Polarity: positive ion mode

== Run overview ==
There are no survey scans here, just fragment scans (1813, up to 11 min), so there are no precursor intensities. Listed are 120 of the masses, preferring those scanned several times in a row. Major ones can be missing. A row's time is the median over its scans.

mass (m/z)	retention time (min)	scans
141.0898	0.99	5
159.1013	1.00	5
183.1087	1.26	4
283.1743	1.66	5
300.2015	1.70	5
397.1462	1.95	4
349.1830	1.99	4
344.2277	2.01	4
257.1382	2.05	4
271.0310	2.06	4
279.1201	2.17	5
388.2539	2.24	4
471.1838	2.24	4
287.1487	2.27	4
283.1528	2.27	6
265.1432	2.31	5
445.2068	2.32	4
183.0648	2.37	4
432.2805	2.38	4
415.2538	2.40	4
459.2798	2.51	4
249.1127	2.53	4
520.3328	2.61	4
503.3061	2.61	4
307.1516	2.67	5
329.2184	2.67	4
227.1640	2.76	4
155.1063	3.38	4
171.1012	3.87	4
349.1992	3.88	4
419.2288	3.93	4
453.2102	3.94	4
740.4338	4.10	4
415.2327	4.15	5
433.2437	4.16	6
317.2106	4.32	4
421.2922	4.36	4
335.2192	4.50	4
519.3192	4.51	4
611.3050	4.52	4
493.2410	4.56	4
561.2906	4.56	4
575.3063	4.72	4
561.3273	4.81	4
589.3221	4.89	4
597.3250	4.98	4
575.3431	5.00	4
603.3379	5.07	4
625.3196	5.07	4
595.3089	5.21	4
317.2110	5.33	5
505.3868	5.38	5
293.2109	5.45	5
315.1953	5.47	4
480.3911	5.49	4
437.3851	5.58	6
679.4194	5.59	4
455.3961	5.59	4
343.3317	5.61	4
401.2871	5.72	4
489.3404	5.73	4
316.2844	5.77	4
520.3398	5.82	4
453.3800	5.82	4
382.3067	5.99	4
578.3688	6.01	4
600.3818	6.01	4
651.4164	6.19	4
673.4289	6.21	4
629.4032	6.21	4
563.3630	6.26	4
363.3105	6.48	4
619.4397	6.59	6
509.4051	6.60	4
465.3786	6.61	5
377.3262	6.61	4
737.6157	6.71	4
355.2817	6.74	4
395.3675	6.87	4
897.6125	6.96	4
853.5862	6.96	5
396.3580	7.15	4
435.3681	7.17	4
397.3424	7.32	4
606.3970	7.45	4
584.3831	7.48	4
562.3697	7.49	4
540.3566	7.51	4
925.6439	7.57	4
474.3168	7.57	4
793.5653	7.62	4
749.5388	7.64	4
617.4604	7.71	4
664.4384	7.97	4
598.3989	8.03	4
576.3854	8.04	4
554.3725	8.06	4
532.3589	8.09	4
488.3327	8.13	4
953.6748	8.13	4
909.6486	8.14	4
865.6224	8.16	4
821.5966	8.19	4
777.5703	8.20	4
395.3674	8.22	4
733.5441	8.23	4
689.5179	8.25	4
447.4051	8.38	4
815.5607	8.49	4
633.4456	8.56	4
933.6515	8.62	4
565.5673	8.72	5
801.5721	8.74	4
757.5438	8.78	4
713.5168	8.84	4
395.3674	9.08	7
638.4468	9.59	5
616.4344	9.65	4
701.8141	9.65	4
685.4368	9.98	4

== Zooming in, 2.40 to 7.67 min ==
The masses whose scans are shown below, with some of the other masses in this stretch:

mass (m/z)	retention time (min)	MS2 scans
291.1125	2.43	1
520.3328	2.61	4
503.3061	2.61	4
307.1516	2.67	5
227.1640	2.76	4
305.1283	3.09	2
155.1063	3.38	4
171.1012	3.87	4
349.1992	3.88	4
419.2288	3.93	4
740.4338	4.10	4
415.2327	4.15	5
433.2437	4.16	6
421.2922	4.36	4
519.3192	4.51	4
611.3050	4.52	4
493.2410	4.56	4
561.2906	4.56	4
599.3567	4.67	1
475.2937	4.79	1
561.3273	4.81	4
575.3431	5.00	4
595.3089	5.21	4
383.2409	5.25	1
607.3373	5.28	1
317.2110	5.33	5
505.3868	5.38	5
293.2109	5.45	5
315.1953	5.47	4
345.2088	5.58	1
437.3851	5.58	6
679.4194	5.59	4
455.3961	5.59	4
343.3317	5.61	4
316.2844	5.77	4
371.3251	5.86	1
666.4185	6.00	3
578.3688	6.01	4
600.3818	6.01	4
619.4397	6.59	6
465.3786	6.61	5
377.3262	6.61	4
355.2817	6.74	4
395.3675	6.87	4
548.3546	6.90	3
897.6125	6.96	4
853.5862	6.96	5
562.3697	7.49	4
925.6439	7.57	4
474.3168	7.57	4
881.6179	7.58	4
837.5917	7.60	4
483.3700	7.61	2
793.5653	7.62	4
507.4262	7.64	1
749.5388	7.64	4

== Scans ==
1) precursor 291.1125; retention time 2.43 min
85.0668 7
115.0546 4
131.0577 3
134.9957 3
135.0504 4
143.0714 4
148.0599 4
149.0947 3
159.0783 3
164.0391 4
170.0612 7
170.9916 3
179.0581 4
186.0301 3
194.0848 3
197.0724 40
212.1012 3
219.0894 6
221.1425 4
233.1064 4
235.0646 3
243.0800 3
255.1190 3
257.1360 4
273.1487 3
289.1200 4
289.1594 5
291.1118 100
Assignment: Tentative composition C18H15N2O2+.

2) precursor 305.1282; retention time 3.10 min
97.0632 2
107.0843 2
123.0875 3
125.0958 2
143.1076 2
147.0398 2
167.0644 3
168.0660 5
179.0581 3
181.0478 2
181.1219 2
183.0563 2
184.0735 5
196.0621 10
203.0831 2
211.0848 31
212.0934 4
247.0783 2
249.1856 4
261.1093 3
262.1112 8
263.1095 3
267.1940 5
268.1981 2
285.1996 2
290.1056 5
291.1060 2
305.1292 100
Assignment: Ion C19H17N2O2+, likely [M+H]+ of C19H16N2O2; structure open.

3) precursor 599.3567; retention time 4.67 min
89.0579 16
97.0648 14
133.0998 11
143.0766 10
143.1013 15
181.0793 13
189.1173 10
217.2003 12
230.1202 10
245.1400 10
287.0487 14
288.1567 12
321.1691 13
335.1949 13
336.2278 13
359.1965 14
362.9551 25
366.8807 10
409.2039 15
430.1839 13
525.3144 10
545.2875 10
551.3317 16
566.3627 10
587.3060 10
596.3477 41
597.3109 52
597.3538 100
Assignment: Low-mass fragments fit 97.0648 C6H9O+. No confident formula. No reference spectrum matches.

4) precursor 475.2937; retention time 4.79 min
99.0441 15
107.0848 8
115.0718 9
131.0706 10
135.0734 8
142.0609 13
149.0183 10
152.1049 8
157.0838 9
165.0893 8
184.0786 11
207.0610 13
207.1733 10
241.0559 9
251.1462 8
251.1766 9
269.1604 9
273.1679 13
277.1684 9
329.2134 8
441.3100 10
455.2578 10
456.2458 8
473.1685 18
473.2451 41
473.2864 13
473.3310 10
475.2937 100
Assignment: Low-mass fragments fit 142.0609 C5H8N3O2+, 131.0706 C6H11O3+, 107.0848 C8H11+, 99.0441 C5H7O2+. No confident formula. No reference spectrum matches.

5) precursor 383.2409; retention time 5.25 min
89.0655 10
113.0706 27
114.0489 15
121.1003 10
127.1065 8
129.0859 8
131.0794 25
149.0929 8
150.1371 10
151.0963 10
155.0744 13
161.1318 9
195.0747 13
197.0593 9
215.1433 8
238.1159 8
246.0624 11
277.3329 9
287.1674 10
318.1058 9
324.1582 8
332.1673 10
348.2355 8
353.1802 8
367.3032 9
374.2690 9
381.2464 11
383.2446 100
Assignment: Low-mass fragments fit 161.1318 C12H17+, 121.1003 C9H13+, 113.0706 C5H9N2O+. No confident formula. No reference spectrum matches.

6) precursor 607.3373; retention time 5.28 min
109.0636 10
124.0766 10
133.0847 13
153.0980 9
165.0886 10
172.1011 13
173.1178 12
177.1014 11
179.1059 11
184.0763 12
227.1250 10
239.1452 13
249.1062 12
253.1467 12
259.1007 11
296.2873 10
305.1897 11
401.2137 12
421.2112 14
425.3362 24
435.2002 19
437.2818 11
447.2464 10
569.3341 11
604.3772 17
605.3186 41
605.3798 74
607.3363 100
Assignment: Low-mass fragments fit 173.1178 C9H17O3+. No confident formula. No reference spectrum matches.

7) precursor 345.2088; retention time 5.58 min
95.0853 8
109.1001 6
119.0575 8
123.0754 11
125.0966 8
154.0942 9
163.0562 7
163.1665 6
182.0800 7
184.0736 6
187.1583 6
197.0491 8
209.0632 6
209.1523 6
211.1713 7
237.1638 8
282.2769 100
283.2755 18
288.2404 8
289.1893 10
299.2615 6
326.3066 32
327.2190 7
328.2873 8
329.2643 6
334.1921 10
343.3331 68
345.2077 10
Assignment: Low-mass fragments fit 125.0966 C8H13O+, 95.0853 C7H11+. No confident formula. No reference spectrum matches.

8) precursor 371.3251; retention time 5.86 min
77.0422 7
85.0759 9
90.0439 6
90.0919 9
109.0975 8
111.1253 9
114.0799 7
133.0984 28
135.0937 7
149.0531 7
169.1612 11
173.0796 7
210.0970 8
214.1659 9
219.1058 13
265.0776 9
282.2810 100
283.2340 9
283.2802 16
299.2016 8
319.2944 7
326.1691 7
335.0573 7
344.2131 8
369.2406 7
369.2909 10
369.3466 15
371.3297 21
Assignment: Low-mass fragments fit 90.0919 C4H12NO+, 85.0759 C4H9N2+. No confident formula. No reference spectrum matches.

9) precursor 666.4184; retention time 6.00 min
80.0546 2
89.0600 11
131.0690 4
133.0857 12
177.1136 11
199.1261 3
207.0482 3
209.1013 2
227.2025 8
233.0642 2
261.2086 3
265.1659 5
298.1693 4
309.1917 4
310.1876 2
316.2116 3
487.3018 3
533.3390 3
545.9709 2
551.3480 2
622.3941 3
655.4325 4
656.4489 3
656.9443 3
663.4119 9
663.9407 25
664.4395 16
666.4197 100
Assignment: Low-mass fragments fit 133.0857 C6H13O3+, 89.0600 C4H9O2+. Possible markers: 133.0857 (polyethylene glycol unit), 89.0600 (polyethylene glycol unit). No confident formula. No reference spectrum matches.

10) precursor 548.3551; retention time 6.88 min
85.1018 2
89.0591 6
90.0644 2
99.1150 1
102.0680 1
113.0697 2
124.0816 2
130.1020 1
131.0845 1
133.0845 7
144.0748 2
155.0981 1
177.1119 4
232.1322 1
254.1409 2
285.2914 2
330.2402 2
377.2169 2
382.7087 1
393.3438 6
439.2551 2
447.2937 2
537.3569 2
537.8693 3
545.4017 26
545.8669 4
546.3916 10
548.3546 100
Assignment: Low-mass fragments fit 89.0591 C4H9O2+, 85.1018 C6H13+. Possible markers: 89.0591 (polyethylene glycol unit). No confident formula. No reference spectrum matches.

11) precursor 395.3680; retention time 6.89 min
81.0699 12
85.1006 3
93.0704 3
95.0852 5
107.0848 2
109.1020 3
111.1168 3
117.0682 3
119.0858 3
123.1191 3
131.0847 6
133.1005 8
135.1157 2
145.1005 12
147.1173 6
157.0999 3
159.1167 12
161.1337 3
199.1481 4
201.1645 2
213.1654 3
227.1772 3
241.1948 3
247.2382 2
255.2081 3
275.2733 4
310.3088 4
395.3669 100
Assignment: Tentative composition C29H47+. Likely class: Steroids and steroid derivatives.
Peak assignments: 395.3669 = precursor | 275.2733 = C20H35+ | 241.1948 = C18H25+ | 201.1645 = C15H21+ | 199.1481 = C15H19+ | 159.1167 = C12H15+ | 147.1173 = C11H15+ | 145.1005 = C11H13+ | 133.1005 = C10H13+ | 131.0847 = C10H11+ | 119.0858 = C9H11+ | 111.1168 = C8H15+ | 109.1020 = C8H13+ | 107.0848 = C8H11+ | 95.0852 = C7H11+ | 93.0704 = C7H9+ | 85.1006 = C6H13+ | 81.0699 = C6H9+
Ranked candidates: Ikshusterol, CCC(CCC(C)C1CCC2C3C(O)C=C4CC(O)CCC4(C)C3CCC12C)C(C)C as [M+H-2H2O]+ 19% | Stigmast-4-ene-3,6-diol, CCC(CCC(C)C1CCC2C3CC(O)C4=CC(O)CCC4(C)C3CCC12C)C(C)C as [M+H-2H2O]+ 4% | CCC(CCC(C)C1CCC2C3C=CC4=CC=CCC4(C)C3CCC12C)C(C)C as [M+H]+ 4% | none of these 73%

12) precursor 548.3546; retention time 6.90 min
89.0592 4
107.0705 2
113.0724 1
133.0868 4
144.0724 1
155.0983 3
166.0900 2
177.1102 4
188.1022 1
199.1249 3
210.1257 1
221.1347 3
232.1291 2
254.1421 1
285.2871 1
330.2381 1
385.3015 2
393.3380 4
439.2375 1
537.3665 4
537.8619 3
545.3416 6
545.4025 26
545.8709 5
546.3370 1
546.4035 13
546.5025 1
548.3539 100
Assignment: Low-mass fragments fit 107.0705 C4H11O3+, 89.0592 C4H9O2+. No confident formula. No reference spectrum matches.

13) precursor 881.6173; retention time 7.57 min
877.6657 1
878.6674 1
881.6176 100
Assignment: The ion is C44H90NaO15+. Another ion of the same compound would help confirm this.

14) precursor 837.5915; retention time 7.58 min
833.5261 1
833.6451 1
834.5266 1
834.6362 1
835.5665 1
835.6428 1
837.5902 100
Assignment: Tentative composition C42H86NaO14+. Another ion of the same compound would help confirm this.

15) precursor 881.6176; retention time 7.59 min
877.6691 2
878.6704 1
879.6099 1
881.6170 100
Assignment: Tentative composition C44H90NaO15+. Another ion of the same compound would help confirm this.

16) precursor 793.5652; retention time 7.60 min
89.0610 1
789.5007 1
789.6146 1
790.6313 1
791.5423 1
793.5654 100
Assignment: Tentative composition C40H82NaO13+. Another ion of the same compound would help confirm this.

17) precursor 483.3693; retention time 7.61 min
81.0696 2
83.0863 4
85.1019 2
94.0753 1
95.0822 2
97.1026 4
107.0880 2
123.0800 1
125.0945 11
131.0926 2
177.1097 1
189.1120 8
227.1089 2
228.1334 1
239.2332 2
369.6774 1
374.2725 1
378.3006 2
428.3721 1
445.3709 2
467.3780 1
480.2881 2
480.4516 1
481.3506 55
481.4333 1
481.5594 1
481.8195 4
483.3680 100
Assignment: Tentative composition C28H51O6+. A better scan would help confirm this.

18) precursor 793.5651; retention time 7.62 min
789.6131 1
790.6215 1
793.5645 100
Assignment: Tentative composition C40H82NaO13+. Another ion of the same compound would help confirm this.

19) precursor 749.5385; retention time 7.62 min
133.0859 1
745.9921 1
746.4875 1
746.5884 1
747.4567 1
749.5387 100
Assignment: Tentative composition C38H78NaO12+. Another ion of the same compound would help confirm this.

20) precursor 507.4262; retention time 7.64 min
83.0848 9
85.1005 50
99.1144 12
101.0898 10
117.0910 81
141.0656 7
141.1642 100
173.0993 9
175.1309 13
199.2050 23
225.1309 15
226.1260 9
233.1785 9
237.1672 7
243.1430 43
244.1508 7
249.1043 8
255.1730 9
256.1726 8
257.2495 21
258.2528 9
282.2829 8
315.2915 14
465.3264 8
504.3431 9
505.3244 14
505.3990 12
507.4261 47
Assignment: Ion C28H59O7+, likely [M+H]+ of C28H58O7; structure open. Likely class: Organooxygen compounds. A better scan would help confirm this.
Peak assignments: 507.4261 = precursor | 199.2050 = C13H27O+ | 141.1642 = C10H21+ | 117.0910 = C6H13O2+ | 85.1005 = C6H13+ | 83.0848 = C6H11+

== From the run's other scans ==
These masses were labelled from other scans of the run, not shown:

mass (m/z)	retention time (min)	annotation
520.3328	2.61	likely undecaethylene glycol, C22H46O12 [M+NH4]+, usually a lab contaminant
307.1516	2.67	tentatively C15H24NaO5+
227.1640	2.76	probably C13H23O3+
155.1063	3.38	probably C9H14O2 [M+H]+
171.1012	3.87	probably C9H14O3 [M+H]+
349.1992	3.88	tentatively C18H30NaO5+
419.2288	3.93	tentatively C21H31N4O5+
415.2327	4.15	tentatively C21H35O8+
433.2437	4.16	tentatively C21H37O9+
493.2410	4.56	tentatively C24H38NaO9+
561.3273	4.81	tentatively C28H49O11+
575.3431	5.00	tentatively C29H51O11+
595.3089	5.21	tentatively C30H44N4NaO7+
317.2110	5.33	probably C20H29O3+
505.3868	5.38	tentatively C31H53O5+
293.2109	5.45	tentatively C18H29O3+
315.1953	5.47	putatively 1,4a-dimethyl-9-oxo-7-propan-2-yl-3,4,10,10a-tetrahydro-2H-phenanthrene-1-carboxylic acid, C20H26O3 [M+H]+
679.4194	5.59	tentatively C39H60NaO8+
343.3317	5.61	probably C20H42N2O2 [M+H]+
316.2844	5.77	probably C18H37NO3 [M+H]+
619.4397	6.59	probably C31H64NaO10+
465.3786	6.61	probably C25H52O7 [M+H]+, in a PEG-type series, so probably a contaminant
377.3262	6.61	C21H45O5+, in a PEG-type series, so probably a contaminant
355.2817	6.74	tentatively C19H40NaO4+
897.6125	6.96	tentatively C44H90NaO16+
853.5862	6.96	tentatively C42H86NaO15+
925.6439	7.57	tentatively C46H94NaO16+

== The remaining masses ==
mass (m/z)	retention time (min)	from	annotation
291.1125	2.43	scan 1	tentatively C18H15N2O2+
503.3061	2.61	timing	probably [M+H]+ of the molecule that gives 520.3328 (likely undecaethylene glycol), usually a lab contaminant
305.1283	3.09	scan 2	probably C19H16N2O2 [M+H]+
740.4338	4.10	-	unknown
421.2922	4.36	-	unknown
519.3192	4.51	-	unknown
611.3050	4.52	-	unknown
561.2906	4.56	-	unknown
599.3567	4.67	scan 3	unknown
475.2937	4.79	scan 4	unknown
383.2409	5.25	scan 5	unknown
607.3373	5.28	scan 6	unknown
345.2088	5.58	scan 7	unknown
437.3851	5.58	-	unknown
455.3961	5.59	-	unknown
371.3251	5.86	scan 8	unknown
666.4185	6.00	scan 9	unknown
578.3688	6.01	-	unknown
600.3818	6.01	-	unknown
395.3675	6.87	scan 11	tentatively C29H47+
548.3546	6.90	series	probably an ethoxylated polymer, in a series with steps of C2H4O
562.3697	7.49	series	probably an ethoxylated polymer, in a series with steps of C2H4O
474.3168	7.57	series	probably an ethoxylated polymer, in a series with steps of C2H4O
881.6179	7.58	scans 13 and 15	probably C44H90NaO15+
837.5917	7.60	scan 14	tentatively C42H86NaO14+
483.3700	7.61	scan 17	tentatively C28H51O6+
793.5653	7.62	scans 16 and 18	tentatively C40H82NaO13+
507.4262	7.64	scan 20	probably C28H58O7 [M+H]+
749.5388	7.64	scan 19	tentatively C38H78NaO12+

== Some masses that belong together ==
- At 2.61 min, 2 masses probably come from one molecule, likely undecaethylene glycol (C22H46O12), usually a lab contaminant: 520.3328 [M+NH4]+ and 503.3061 [M+H]+.